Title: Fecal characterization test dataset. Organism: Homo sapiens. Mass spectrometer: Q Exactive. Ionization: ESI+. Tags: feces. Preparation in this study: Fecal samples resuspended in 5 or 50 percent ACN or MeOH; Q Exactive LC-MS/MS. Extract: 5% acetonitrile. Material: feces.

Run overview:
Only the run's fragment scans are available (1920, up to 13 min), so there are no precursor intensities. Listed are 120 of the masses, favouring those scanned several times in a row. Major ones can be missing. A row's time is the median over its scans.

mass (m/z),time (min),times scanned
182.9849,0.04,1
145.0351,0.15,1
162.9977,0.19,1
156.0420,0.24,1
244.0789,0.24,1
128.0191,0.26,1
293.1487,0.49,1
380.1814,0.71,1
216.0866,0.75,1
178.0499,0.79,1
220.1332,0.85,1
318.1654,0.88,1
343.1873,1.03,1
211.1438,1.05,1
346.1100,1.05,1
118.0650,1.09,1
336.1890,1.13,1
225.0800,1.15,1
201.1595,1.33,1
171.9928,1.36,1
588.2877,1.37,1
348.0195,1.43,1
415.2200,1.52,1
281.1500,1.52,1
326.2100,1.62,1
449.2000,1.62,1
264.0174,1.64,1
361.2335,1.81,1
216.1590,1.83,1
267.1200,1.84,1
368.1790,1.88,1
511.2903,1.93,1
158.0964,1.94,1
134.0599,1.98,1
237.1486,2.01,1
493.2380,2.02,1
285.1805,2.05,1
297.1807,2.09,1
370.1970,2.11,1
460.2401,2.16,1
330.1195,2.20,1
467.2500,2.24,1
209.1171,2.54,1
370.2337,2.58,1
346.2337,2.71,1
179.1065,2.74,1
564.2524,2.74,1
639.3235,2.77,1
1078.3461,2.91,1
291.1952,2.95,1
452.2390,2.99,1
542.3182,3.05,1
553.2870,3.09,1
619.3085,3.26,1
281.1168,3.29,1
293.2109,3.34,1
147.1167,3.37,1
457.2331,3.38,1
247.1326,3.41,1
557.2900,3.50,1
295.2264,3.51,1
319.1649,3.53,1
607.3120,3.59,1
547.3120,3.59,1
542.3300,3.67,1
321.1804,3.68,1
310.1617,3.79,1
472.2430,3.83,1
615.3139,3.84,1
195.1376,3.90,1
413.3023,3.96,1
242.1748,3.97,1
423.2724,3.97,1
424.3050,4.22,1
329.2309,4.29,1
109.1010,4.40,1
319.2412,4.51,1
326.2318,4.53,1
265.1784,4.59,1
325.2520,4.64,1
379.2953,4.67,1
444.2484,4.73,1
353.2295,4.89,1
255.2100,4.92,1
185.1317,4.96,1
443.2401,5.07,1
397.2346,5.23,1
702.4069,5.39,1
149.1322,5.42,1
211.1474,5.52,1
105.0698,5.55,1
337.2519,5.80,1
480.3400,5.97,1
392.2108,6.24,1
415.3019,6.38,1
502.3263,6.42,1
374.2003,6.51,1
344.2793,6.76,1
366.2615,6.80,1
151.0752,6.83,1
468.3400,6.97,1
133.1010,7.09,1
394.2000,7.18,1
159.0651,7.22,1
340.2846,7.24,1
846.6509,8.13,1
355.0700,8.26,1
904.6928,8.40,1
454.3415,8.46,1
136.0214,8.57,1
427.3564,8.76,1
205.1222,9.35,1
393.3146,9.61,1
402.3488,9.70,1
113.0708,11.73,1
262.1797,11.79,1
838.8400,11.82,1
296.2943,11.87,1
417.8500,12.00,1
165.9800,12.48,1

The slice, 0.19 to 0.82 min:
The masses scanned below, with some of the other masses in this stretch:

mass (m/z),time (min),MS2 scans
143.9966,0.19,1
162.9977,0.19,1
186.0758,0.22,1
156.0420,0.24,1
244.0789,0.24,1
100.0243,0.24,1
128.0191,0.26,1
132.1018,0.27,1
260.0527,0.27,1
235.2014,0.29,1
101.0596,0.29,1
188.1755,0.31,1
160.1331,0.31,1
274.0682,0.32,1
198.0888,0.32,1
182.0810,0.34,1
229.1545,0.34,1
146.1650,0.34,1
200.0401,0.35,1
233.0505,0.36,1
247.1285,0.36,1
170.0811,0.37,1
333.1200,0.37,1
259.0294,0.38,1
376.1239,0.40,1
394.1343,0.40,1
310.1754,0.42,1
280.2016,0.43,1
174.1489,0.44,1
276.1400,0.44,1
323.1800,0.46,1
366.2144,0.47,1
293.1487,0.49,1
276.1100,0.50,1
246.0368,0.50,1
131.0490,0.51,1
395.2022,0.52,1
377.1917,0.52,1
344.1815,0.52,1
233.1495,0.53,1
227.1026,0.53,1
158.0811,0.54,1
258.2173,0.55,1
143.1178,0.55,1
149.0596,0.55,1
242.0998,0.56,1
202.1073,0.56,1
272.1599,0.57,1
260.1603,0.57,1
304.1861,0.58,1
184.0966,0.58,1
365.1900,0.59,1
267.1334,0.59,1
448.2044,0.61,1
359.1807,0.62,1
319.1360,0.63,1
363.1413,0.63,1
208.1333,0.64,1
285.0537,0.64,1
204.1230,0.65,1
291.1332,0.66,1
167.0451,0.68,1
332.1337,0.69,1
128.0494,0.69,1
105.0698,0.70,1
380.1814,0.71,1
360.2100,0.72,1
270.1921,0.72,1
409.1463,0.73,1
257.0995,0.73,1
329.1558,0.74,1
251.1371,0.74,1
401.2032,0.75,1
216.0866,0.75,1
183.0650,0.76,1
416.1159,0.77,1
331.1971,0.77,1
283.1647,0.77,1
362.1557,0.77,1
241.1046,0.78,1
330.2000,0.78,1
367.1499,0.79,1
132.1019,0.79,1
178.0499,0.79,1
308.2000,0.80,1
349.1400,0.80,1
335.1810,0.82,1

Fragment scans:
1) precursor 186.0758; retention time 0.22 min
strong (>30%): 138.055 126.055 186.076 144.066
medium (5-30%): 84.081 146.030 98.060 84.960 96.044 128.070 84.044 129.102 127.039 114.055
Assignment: The ion is C8H12NO4+. Confidence 1.00.
Peak formulas, by exact mass: 84.044: C4H6NO+ | 84.081: C5H10N+ | 96.044: C5H6NO+ (loss of C3H6O3) | 98.060: C5H8NO+ (loss of C3H4O3) | 114.055: C5H8NO2+ (loss of C3H4O2) | 126.055: C6H8NO2+ (loss of C2H4O2) | 127.039: C6H7O3+ (loss of C2H5NO) | 128.070: C6H10NO2+ (loss of C2H2O2) | 138.055: C7H8NO2+ (loss of CH4O2) | 144.066: C6H10NO3+ (loss of C2H2O) | 186.076: precursor

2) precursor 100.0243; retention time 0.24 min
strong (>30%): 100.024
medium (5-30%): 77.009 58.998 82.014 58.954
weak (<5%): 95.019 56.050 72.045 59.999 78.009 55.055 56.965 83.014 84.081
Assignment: Probably not a sample metabolite as such: magnesium adduct ion, MgC2H6NO2+. Confidence 0.58.

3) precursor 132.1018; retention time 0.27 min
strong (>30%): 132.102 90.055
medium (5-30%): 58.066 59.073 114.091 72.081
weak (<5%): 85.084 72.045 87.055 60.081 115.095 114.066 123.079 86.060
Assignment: Likely formula C6H13NO2 ([M+H]+, ion C6H14NO2+). Confidence 0.77.
Peak formulas, by exact mass: 58.066: C3H8N+ (loss of C3H6O2) | 72.081: C4H10N+ (loss of C2H4O2) | 90.055: C3H8NO2+ (loss of C3H6) | 114.091: C6H12NO+ (loss of H2O) | 132.102: precursor

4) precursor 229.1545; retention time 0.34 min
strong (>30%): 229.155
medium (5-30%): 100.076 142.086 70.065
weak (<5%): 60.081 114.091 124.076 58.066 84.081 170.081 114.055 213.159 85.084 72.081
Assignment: The ion is C11H21N2O3+. Confidence 1.00.
Peak formulas, by exact mass: 58.066: C3H8N+ | 60.081: C3H10N+ | 70.065: C4H8N+ | 84.081: C5H10N+ | 100.076: C5H10NO+ | 114.055: C5H8NO2+ | 114.091: C6H12NO+ | 124.076: C7H10NO+ | 142.086: C7H12NO2+ (loss of C4H9NO) | 170.081: C8H12NO3+ (loss of C3H9N) | 229.155: precursor

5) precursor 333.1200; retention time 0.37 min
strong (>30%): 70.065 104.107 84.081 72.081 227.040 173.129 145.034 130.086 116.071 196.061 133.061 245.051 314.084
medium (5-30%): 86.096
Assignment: Fragments with one fitting formula: 173.129 C8H17N2O2+, 130.086 C6H12NO2+, 116.071 C5H10NO2+, 104.107 C5H14NO+, 86.096 C5H12N+, 84.081 C5H10N+, 72.081 C4H10N+, 70.065 C4H8N+.

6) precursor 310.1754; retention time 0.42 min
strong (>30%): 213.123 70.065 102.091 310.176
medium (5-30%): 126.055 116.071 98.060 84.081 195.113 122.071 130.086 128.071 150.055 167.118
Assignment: [M+H]+ of C15H23N3O4; probably Pro-Pro-Pro, O=C(O)C1CCCN1C(=O)C1CCCN1C(=O)C1CCCN1 or a near isomer. Confidence 0.75. Class: Polypeptides.
Peak formulas, by exact mass: 70.065: C4H8N+ | 84.081: C5H10N+ | 98.060: C5H8NO+ | 102.091: C5H12NO+ | 116.071: C5H10NO2+ | 122.071: C6H8N3+ | 126.055: C6H8NO2+ | 128.071: C6H10NO2+ | 130.086: C6H12NO2+ | 150.055: C8H8NO2+ | 167.118: C9H15N2O+ | 195.113: C10H15N2O2+ | 213.123: C10H17N2O3+ (loss of C5H7NO) | 310.176: precursor

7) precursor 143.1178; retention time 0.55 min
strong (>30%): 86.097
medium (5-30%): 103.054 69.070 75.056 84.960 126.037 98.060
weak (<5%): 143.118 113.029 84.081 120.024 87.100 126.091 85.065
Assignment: The ion is C7H15N2O+. Confidence 1.00. Class: Carboxylic acids and derivatives. May be an in-source fragment.
Peak formulas, by exact mass: 69.070: C5H9+ (loss of C2H6N2O) | 75.056: C2H7N2O+ (loss of C5H8) | 86.097: C5H12N+ (loss of C2H3NO) | 98.060: C5H8NO+ (loss of C2H7N) | 143.118: precursor

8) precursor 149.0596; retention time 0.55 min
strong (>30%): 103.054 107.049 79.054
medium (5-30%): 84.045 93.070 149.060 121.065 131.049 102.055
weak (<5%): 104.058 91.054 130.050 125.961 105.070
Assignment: Likely formula C9H8O2 ([M+H]+, ion C9H9O2+). Confidence 0.98.
Peak formulas, by exact mass: 79.054: C6H7+ (loss of C3H2O2) | 91.054: C7H7+ (loss of C2H2O2) | 93.070: C7H9+ (loss of C2O2) | 103.054: C8H7+ (loss of CH2O2) | 107.049: C7H7O+ (loss of C2H2O) | 121.065: C8H9O+ (loss of CO) | 131.049: C9H7O+ (loss of H2O) | 149.060: precursor

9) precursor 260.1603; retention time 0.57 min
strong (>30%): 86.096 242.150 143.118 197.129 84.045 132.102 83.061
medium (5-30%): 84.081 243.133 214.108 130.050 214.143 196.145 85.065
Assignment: Likely formula C11H21N3O4 ([M+H]+, ion C11H22N3O4+). Confidence 0.96.
Chance of each structure for C11H21N3O4 [M+H]+: 13% Gln-Ile, CCC(C)C(NC(=O)C(N)CCC(N)=O)C(=O)O | 4% Gln-Leu, CC(C)CC(NC(=O)C(N)CCC(N)=O)C(=O)O | 83% something else
Peak formulas, by exact mass: 83.061: C4H7N2+ | 84.045: C4H6NO+ | 84.081: C5H10N+ | 85.065: C5H9O+ | 86.096: C5H12N+ | 130.050: C5H8NO3+ | 132.102: C6H14NO2+ | 143.118: C7H15N2O+ | 196.145: C10H18N3O+ (loss of CH2O2 + H2O) | 197.129: C10H17N2O2+ (loss of CH5NO2) | 214.108: C10H16NO4+ (loss of CH6N2) | 242.150: C11H20N3O3+ (loss of H2O) | 243.133: C11H19N2O4+ (loss of NH3)

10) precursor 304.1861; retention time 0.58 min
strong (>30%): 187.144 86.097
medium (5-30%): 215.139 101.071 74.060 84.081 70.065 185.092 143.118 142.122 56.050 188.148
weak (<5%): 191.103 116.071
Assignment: Likely formula C13H25N3O5 ([M+H]+, ion C13H26N3O5+). Confidence 0.98.
Chance of each structure for C13H25N3O5 [M+H]+: 29% Thr-Leu-Ala, CC(C)CC(NC(=O)C(N)C(C)O)C(=O)NC(C)C(=O)O | 12% Thr-Ile-Ala, CCC(C)C(NC(=O)C(N)C(C)O)C(=O)NC(C)C(=O)O | 59% something else
Peak formulas, by exact mass: 56.050: C3H6N+ | 70.065: C4H8N+ | 74.060: C3H8NO+ | 84.081: C5H10N+ | 86.097: C5H12N+ | 101.071: C4H9N2O+ | 116.071: C5H10NO2+ | 142.122: C8H16NO+ | 143.118: C7H15N2O+ | 185.092: C8H13N2O3+ | 187.144: C9H19N2O2+ | 191.103: C7H15N2O4+ | 215.139: C10H19N2O3+ (loss of C3H7NO2)

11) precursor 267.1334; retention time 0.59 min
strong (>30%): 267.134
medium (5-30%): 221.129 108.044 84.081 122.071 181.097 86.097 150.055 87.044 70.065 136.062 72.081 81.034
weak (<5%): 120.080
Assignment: Likely formula C13H18N2O4 ([M+H]+, ion C13H19N2O4+). Confidence 0.94. Class: Carboxylic acids and derivatives.
Peak formulas, by exact mass: 70.065: C4H8N+ | 72.081: C4H10N+ | 81.034: C5H5O+ | 84.081: C5H10N+ | 86.097: C5H12N+ | 87.044: C4H7O2+ | 108.044: C6H6NO+ | 120.080: C8H10N+ | 150.055: C8H8NO2+ | 181.097: C9H13N2O2+ (loss of C4H6O2) | 221.129: C12H17N2O2+ (loss of CH2O2) | 267.134: precursor

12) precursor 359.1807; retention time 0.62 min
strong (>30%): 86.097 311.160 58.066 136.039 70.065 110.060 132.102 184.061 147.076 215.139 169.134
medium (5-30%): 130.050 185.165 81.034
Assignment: Likely formula C16H26N2O7 ([M+H]+, ion C16H27N2O7+). Confidence 0.71.
Peak formulas, by exact mass: 58.066: C3H8N+ | 70.065: C4H8N+ | 81.034: C5H5O+ | 86.097: C5H12N+ | 110.060: C6H8NO+ | 130.050: C5H8NO3+ | 132.102: C6H14NO2+ | 136.039: C7H6NO2+ | 147.076: C5H11N2O3+ | 169.134: C9H17N2O+ | 184.061: C8H10NO4+ | 185.165: C10H21N2O+ | 215.139: C10H19N2O3+ | 311.160: C15H23N2O5+ (loss of CH4O2)

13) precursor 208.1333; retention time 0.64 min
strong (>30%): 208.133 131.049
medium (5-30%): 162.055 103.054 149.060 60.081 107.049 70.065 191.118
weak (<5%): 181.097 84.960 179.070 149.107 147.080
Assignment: The ion is C12H18NO2+. Confidence 0.98.
Chance of each structure for C12H17NO2 [M+H]+: 11% Phenylalanine betaine, C[N+](C)(C)C(Cc1ccccc1)C(=O)[O-] | 89% something else
Peak formulas, by exact mass: 60.081: C3H10N+ | 70.065: C4H8N+ | 103.054: C8H7+ | 107.049: C7H7O+ | 131.049: C9H7O+ | 147.080: C10H11O+ (loss of C2H7NO) | 149.060: C9H9O2+ (loss of C3H9N) | 208.133: precursor

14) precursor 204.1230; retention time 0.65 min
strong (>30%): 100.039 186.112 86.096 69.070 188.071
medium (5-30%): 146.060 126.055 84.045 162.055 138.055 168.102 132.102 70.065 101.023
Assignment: The ion is C9H18NO4+. Confidence 1.00.
Peak formulas, by exact mass: 69.070: C5H9+ | 70.065: C4H8N+ | 84.045: C4H6NO+ | 86.096: C5H12N+ | 100.039: C4H6NO2+ | 101.023: C4H5O3+ | 126.055: C6H8NO2+ | 132.102: C6H14NO2+ (loss of C3H4O2) | 138.055: C7H8NO2+ | 168.102: C9H14NO2+ (loss of 2 H2O) | 186.112: C9H16NO3+ (loss of H2O)

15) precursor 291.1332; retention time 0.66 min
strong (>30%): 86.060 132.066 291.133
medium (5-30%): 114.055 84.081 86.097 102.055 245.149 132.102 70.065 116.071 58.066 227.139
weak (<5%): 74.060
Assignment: The ion is C15H19N2O4+. Confidence 0.98.
Chance of each structure: 7% 2-(butanoylamino)-3-(5-hydroxy-1H-indol-3-yl)propanoic acid, CCCC(=O)NC(Cc1c[nH]c2ccc(O)cc12)C(=O)O as [M+H]+ | 6% C[N+](C)(C)CC(O)CC(=O)N1C(=O)c2ccccc2C1=O as [M]+ (in silico) | 87% something else
Peak formulas, by exact mass: 58.066: C3H8N+ | 70.065: C4H8N+ | 74.060: C3H8NO+ | 84.081: C5H10N+ | 86.060: C4H8NO+ | 86.097: C5H12N+ | 102.055: C4H8NO2+ | 114.055: C5H8NO2+ | 116.071: C5H10NO2+ | 132.066: C5H10NO3+ | 132.102: C6H14NO2+ | 291.133: precursor

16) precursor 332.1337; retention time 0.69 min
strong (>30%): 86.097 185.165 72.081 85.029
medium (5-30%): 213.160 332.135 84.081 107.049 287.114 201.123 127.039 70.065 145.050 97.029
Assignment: The ion is C14H22NO8+. Confidence 0.99.
Peak formulas, by exact mass: 85.029: C4H5O2+ | 97.029: C5H5O2+ | 107.049: C7H7O+ | 127.039: C6H7O3+ | 145.050: C6H9O4+ | 332.135: precursor

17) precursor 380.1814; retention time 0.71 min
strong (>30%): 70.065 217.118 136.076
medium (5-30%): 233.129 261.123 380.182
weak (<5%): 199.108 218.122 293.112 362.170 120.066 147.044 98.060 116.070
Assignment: Likely formula C18H25N3O6 ([M+H]+, ion C18H26N3O6+). Confidence 0.97.
Chance of each structure for C18H25N3O6 [M+H]+: 49% Tyr-Pro-Thr, CC(O)C(NC(=O)C1CCCN1C(=O)C(N)Cc1ccc(O)cc1)C(=O)O | 4% Thr-Pro-Tyr, CC(O)C(N)C(=O)N1CCCC1C(=O)NC(Cc1ccc(O)cc1)C(=O)O | 47% something else
Peak formulas, by exact mass: 70.065: C4H8N+ | 136.076: C8H10NO+ | 199.108: C9H15N2O3+ | 217.118: C9H17N2O4+ | 233.129: C13H17N2O2+ | 261.123: C14H17N2O3+ | 380.182: precursor

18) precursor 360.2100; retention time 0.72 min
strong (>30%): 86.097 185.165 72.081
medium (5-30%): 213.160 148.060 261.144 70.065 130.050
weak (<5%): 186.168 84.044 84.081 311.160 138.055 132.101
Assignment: Fragments with one fitting formula: 130.050 C5H8NO3+, 86.097 C5H12N+, 72.081 C4H10N+, 70.065 C4H8N+.

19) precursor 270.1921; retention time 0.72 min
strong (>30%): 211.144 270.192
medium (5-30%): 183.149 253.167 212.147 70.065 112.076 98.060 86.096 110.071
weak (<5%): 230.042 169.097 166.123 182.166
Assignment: Tentatively cyclo(L-Leu-Arg), CC(C)CC1NC(=O)C(CCCNC(=N)N)NC1=O or a related isomer (C12H23N5O2, [M+H]+). Confidence 0.51.
Chance of each structure for C12H23N5O2 [M+H]+: 36% cyclo(L-Leu-Arg), CC(C)CC1NC(=O)C(CCCNC(=N)N)NC1=O | 8% CCC(C)C1NC(=O)C(CCCNC(=N)N)NC1=O (in silico) | 56% something else
Peak formulas, by exact mass: 70.065: C4H8N+ | 86.096: C5H12N+ | 98.060: C5H8NO+ | 110.071: C5H8N3+ | 112.076: C6H10NO+ | 169.097: C8H13N2O2+ | 183.149: C10H19N2O+ (loss of C2H5N3O) | 211.144: C11H19N2O2+ (loss of CH5N3) | 253.167: C12H21N4O2+ (loss of NH3) | 270.192: precursor

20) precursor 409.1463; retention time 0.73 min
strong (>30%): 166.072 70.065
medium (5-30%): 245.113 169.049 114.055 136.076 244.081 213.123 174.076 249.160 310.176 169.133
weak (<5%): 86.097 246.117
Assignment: Fragments with one fitting formula: 166.072 C6H8N5O+, 136.076 C8H10NO+, 114.055 C5H8NO2+, 70.065 C4H8N+. Formula candidates: C16H21N6O7+ 0.33.

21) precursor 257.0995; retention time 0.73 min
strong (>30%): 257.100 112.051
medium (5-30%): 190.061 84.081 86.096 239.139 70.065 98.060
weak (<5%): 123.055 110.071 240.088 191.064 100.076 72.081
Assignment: Fragments with one fitting formula: 123.055 C6H7N2O+, 112.051 C4H6N3O+, 110.071 C5H8N3+, 100.076 C5H10NO+, 98.060 C5H8NO+, 86.096 C5H12N+, 84.081 C5H10N+, 72.081 C4H10N+, 70.065 C4H8N+.

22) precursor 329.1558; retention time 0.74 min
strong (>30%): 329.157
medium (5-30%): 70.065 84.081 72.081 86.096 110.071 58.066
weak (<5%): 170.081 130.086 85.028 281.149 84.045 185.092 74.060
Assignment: Fragments with one fitting formula: 130.086 C6H12NO2+, 110.071 C5H8N3+, 86.096 C5H12N+, 85.028 C4H5O2+, 84.081 C5H10N+, 84.045 C4H6NO+, 74.060 C3H8NO+, 72.081 C4H10N+, 70.065 C4H8N+, 58.066 C3H8N+.

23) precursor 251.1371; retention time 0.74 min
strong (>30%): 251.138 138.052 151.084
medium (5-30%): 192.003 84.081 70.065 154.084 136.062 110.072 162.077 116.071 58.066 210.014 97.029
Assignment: Fragments with one fitting formula: 136.062 C5H6N5+, 116.071 C5H10NO2+, 97.029 C5H5O2+, 84.081 C5H10N+, 70.065 C4H8N+, 58.066 C3H8N+.

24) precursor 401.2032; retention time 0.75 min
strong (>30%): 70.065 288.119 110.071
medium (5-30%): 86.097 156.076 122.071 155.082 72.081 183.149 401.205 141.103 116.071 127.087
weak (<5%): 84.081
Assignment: Likely formula C17H28N4O7 ([M+H]+, ion C17H29N4O7+). Confidence 0.98.
Chance of each structure for C17H28N4O7 [M+H]+: 7% CC(C)CC(N)C(=O)N1CCCC1C(=O)NCC(=O)NC(CC(=O)O)C(=O)O (in silico) | 4% CCC(C)C(N)C(=O)N1CCCC1C(=O)NCC(=O)NC(CC(=O)O)C(=O)O (in silico) | 89% something else
Peak formulas, by exact mass: 70.065: C4H8N+ | 72.081: C4H10N+ | 84.081: C5H10N+ | 86.097: C5H12N+ | 110.071: C5H8N3+ | 116.071: C5H10NO2+ | 122.071: C6H8N3+ | 127.087: C6H11N2O+ | 141.103: C7H13N2O+ | 155.082: C7H11N2O2+ | 156.076: C6H10N3O2+ | 183.149: C10H19N2O+ | 288.119: C11H18N3O6+ | 401.205: precursor

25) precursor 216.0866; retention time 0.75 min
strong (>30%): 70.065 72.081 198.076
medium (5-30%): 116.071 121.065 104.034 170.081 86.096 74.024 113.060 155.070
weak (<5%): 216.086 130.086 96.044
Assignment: Likely formula C9H13NO5 ([M+H]+, ion C9H14NO5+). Confidence 0.96.
Chance of each structure for C9H13NO5 [M+H]+: 23% Succinyl-L-proline, O=C(O)CCC(=O)N1CCCC1C(=O)O | 7% 1-(2-carboxypropanoyl)pyrrolidine-2-carboxylic acid, CC(C(=O)O)C(=O)N1CCCC1C(=O)O (in silico) | 70% something else
Peak formulas, by exact mass: 70.065: C4H8N+ | 72.081: C4H10N+ | 74.024: C2H4NO2+ | 86.096: C5H12N+ | 104.034: C3H6NO3+ | 113.060: C6H9O2+ | 116.071: C5H10NO2+ | 121.065: C8H9O+ (loss of CH5NO4) | 155.070: C8H11O3+ (loss of CH3NO2) | 170.081: C8H12NO3+ (loss of CH2O2) | 198.076: C9H12NO4+ (loss of H2O) | 216.086: precursor

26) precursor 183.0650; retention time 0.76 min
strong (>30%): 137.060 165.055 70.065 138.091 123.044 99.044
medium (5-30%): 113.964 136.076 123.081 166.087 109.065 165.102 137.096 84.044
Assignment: Losses from the precursor: H2O to 165.055, CH2O2 to 137.060, C2H4O2 to 123.044. Fragments with one fitting formula: 123.081 C8H11O+, 123.044 C7H7O2+, 109.065 C7H9O+, 99.044 C5H7O2+.

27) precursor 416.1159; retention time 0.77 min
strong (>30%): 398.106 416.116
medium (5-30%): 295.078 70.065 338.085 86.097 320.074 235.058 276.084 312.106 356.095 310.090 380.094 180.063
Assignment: Tentative composition C15H23NNaO11+. This spectrum alone may not be enough to confirm it. Confidence 0.70.
Chance of each structure for C15H23NO11 [M+Na]+: 7% CC(=O)NC1C(O)CC(O)(C(=O)O)OC1C(OC(C)=O)C(O)COC(C)=O | 5% CC(=O)NC1C(O)CC(O)(C(=O)O)OC1C(O)C(COC(C)=O)OC(C)=O | 5% CC(=O)NC(C(O)CC(=O)C(=O)O)C(O)C(OC(C)=O)C(O)COC(C)=O | 83% something else
Peak formulas, by exact mass: 70.065: C4H8N+ | 86.097: C5H12N+ | 180.063: C7H11NNaO3+ | 235.058: C10H12NaO5+ | 276.084: C12H15NNaO5+ | 295.078: C12H16NaO7+ | 310.090: C12H17NNaO7+ | 312.106: C12H19NNaO7+ | 338.085: C13H17NNaO8+ (loss of C2H6O3) | 356.095: C13H19NNaO9+ (loss of C2H4O2) | 398.106: C15H21NNaO10+ (loss of H2O) | 416.116: precursor

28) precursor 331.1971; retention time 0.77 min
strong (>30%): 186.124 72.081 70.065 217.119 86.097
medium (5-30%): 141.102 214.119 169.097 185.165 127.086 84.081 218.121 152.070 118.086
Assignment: Tentatively Asn-Val-Val, CC(C)C(NC(=O)C(NC(=O)C(N)CC(N)=O)C(C)C)C(=O)O or a related isomer (C14H26N4O5, [M+H]+). Confidence 0.52. Class: Polypeptides.
Chance of each structure for C14H26N4O5 [M+H]+: 37% Asn-Val-Val, CC(C)C(NC(=O)C(NC(=O)C(N)CC(N)=O)C(C)C)C(=O)O | 63% something else
Peak formulas, by exact mass: 70.065: C4H8N+ | 72.081: C4H10N+ | 84.081: C5H10N+ | 86.097: C5H12N+ | 118.086: C5H12NO2+ | 127.086: C6H11N2O+ | 141.102: C7H13N2O+ | 152.070: C8H10NO2+ | 169.097: C8H13N2O2+ | 185.165: C10H21N2O+ | 186.124: C8H16N3O2+ | 214.119: C9H16N3O3+ | 217.119: C9H17N2O4+

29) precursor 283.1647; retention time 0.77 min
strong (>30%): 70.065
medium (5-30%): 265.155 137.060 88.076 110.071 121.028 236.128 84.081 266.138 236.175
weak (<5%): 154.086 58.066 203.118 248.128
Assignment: Tentative composition C14H23N2O4+. Confidence 0.89.
Peak formulas, by exact mass: 70.065: C4H8N+ | 84.081: C5H10N+ | 88.076: C4H10NO+ | 121.028: C7H5O2+ | 137.060: C8H9O2+ | 236.128: C13H18NO3+ (loss of CH5NO) | 265.155: C14H21N2O3+ (loss of H2O) | 266.138: C14H20NO4+ (loss of NH3)

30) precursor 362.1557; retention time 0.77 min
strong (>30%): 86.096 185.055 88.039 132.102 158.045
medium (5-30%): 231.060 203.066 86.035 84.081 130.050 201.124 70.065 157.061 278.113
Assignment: Likely formula C14H23N3O8 ([M+H]+, ion C14H24N3O8+). Confidence 0.98.
Chance of each structure for C14H23N3O8 [M+H]+: 15% Asp-Asp-Ile, CCC(C)C(NC(=O)C(CC(=O)O)NC(=O)C(N)CC(=O)O)C(=O)O | 14% Asp-Asp-Leu, CC(C)CC(NC(=O)C(CC(=O)O)NC(=O)C(N)CC(=O)O)C(=O)O | 71% something else
Peak formulas, by exact mass: 70.065: C4H8N+ | 84.081: C5H10N+ | 86.096: C5H12N+ | 88.039: C3H6NO2+ | 130.050: C5H8NO3+ | 132.102: C6H14NO2+ | 157.061: C6H9N2O3+ | 158.045: C6H8NO4+ | 185.055: C7H9N2O4+ | 201.124: C9H17N2O3+ | 203.066: C7H11N2O5+ | 231.060: C8H11N2O6+ | 278.113: C13H16N3O4+

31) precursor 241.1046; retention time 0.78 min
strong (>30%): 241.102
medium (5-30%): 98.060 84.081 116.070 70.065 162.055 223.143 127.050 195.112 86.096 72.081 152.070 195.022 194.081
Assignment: Fragments with one fitting formula: 116.070 C5H10NO2+, 98.060 C5H8NO+, 86.096 C5H12N+, 84.081 C5H10N+, 72.081 C4H10N+, 70.065 C4H8N+.

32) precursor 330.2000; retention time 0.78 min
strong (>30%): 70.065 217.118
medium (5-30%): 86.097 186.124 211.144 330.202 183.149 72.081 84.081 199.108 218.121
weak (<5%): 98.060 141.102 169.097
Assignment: Tentatively Ile-Pro-Thr, CCC(C)C(N)C(=O)N1CCCC1C(=O)NC(C(=O)O)C(C)O or a related isomer (C15H27N3O5, [M+H]+). Confidence 0.61.
Peak formulas, by exact mass: 70.065: C4H8N+ | 72.081: C4H10N+ | 84.081: C5H10N+ | 86.097: C5H12N+ | 183.149: C10H19N2O+ | 186.124: C8H16N3O2+ | 199.108: C9H15N2O3+ | 211.144: C11H19N2O2+ | 217.118: C9H17N2O4+ | 330.202: precursor

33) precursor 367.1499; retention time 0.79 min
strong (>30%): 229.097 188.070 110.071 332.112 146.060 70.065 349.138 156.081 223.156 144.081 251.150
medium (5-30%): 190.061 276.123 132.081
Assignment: Likely formula C17H22N2O7 ([M+H]+, ion C17H23N2O7+). Confidence 0.94.
Chance of each structure for C17H22N2O7 [M+H]+: 9% 1-beta-D-Glucopyranosyl-L-tryptophan, NC(Cc1cn(C2OC(CO)C(O)C(O)C2O)c2ccccc12)C(=O)O | 6% Tryptophan 2-C-mannoside, NC(Cc1c(C2OC(CO)C(O)C(O)C2O)[nH]c2ccccc12)C(=O)O | 85% something else
Peak formulas, by exact mass: 70.065: C4H8N+ | 132.081: C9H10N+ | 144.081: C10H10N+ | 146.060: C9H8NO+ | 156.081: C11H10N+ | 188.070: C11H10NO2+ | 223.156: C13H21NO2+• | 229.097: C13H13N2O2+ | 276.123: C15H18NO4+ (loss of C2H5NO3) | 332.112: C17H18NO6+ (loss of H2O + NH3)

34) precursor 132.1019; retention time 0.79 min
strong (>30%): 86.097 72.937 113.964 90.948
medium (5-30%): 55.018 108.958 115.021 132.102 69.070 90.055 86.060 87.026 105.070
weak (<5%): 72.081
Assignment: Tentatively Leucine, CC(C)CC(N)C(=O)O or a related isomer (C6H13NO2, [M+H]+). Some main peaks are unassigned, so the spectrum may be mixed.

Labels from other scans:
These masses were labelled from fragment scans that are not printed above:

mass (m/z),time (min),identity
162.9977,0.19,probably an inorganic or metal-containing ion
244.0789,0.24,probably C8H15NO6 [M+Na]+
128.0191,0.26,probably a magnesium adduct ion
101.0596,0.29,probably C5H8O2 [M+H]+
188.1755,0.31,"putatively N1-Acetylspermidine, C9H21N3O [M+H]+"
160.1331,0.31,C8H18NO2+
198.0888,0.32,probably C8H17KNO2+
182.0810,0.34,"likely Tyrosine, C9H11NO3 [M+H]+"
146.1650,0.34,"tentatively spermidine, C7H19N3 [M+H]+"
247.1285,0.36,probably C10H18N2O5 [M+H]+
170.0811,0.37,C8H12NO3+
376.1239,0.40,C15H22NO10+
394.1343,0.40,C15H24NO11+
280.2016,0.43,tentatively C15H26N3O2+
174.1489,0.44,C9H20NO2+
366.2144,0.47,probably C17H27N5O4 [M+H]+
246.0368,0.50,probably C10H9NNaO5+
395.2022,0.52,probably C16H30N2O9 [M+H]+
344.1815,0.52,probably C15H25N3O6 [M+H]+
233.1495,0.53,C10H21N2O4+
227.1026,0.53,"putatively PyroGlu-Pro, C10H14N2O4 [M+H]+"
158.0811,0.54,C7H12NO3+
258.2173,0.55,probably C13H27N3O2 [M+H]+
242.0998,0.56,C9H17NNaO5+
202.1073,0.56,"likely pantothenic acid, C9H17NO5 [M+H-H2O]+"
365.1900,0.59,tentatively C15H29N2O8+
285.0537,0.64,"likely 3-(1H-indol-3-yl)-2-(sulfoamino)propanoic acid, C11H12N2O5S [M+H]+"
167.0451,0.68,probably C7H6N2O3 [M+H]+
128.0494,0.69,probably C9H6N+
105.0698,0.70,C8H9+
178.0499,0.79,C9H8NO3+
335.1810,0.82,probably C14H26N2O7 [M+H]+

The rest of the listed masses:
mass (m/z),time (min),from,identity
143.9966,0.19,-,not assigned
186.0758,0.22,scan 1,C8H12NO4+
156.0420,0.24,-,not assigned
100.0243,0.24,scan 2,probably a magnesium adduct ion
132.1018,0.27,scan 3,probably C6H13NO2 [M+H]+
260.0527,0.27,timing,probably [M+K]+ of the molecule that gives 244.0789 (C8H15NO6)
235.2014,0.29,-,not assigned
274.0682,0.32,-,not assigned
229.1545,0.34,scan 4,C11H21N2O3+
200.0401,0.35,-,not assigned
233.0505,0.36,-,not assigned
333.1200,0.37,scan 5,not assigned
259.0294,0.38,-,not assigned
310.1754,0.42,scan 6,"likely Pro-Pro-Pro or an isomer, C15H23N3O4 [M+H]+"
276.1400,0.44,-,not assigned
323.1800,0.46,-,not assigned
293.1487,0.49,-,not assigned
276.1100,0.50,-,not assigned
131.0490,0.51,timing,probably [M+H-H2O]+ of the molecule that gives 149.0596 (C9H8O2)
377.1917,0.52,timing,probably [M+H-H2O]+ of the molecule that gives 395.2022 (C16H30N2O9)
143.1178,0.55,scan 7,C7H15N2O+
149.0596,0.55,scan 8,probably C9H8O2 [M+H]+
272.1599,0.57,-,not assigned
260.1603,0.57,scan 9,probably C11H21N3O4 [M+H]+
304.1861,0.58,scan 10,probably C13H25N3O5 [M+H]+
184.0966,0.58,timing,probably [M+H-2H2O]+ of the molecule that gives 202.1073 (likely pantothenic acid)
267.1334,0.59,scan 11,probably C13H18N2O4 [M+H]+
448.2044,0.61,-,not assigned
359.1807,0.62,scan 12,probably C16H26N2O7 [M+H]+
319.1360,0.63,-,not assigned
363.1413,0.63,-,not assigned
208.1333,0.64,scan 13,C12H18NO2+
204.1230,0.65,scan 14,C9H18NO4+
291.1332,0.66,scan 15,C15H19N2O4+
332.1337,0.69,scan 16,C14H22NO8+
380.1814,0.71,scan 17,probably C18H25N3O6 [M+H]+
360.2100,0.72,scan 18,not assigned
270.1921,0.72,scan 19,"tentatively cyclo(L-Leu-Arg) or an isomer, C12H23N5O2 [M+H]+"
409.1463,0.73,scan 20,not assigned
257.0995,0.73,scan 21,not assigned
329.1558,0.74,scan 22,not assigned
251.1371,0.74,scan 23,not assigned
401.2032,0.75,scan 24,probably C17H28N4O7 [M+H]+
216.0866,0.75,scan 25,probably C9H13NO5 [M+H]+
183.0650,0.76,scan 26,not assigned
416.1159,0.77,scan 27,tentatively C15H23NNaO11+
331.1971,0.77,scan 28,"tentatively Asn-Val-Val or an isomer, C14H26N4O5 [M+H]+"
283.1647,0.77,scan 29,tentatively C14H23N2O4+
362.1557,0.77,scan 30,probably C14H23N3O8 [M+H]+
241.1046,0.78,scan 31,not assigned
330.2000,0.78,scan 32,"tentatively Ile-Pro-Thr or an isomer, C15H27N3O5 [M+H]+"
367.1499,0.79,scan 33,probably C17H22N2O7 [M+H]+
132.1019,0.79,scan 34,"tentatively Leucine or an isomer, C6H13NO2 [M+H]+ (the spectrum may be mixed)"
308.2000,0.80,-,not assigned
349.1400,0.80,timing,probably [M+H-H2O]+ of the molecule that gives 367.1499 (C17H22N2O7)

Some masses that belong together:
- At 0.24 min, 2 masses probably come from one molecule, C8H15NO6: 244.0789 [M+Na]+ and 260.0527 [M+K]+.
- At 0.52 min, 2 masses probably come from one molecule, C16H30N2O9: 395.2022 [M+H]+ and 377.1917 [M+H-H2O]+.
- At 0.55 min, 2 masses probably come from one molecule, C9H8O2: 149.0596 [M+H]+ and 131.0490 [M+H-H2O]+.
- At 0.56 min, 2 masses probably come from one molecule, likely pantothenic acid (C9H17NO5): 202.1073 [M+H-H2O]+ and 184.0966 [M+H-2H2O]+.
- At 0.79 min, 2 masses probably come from one molecule, C17H22N2O7: 367.1499 [M+H]+ and 349.1400 [M+H-H2O]+.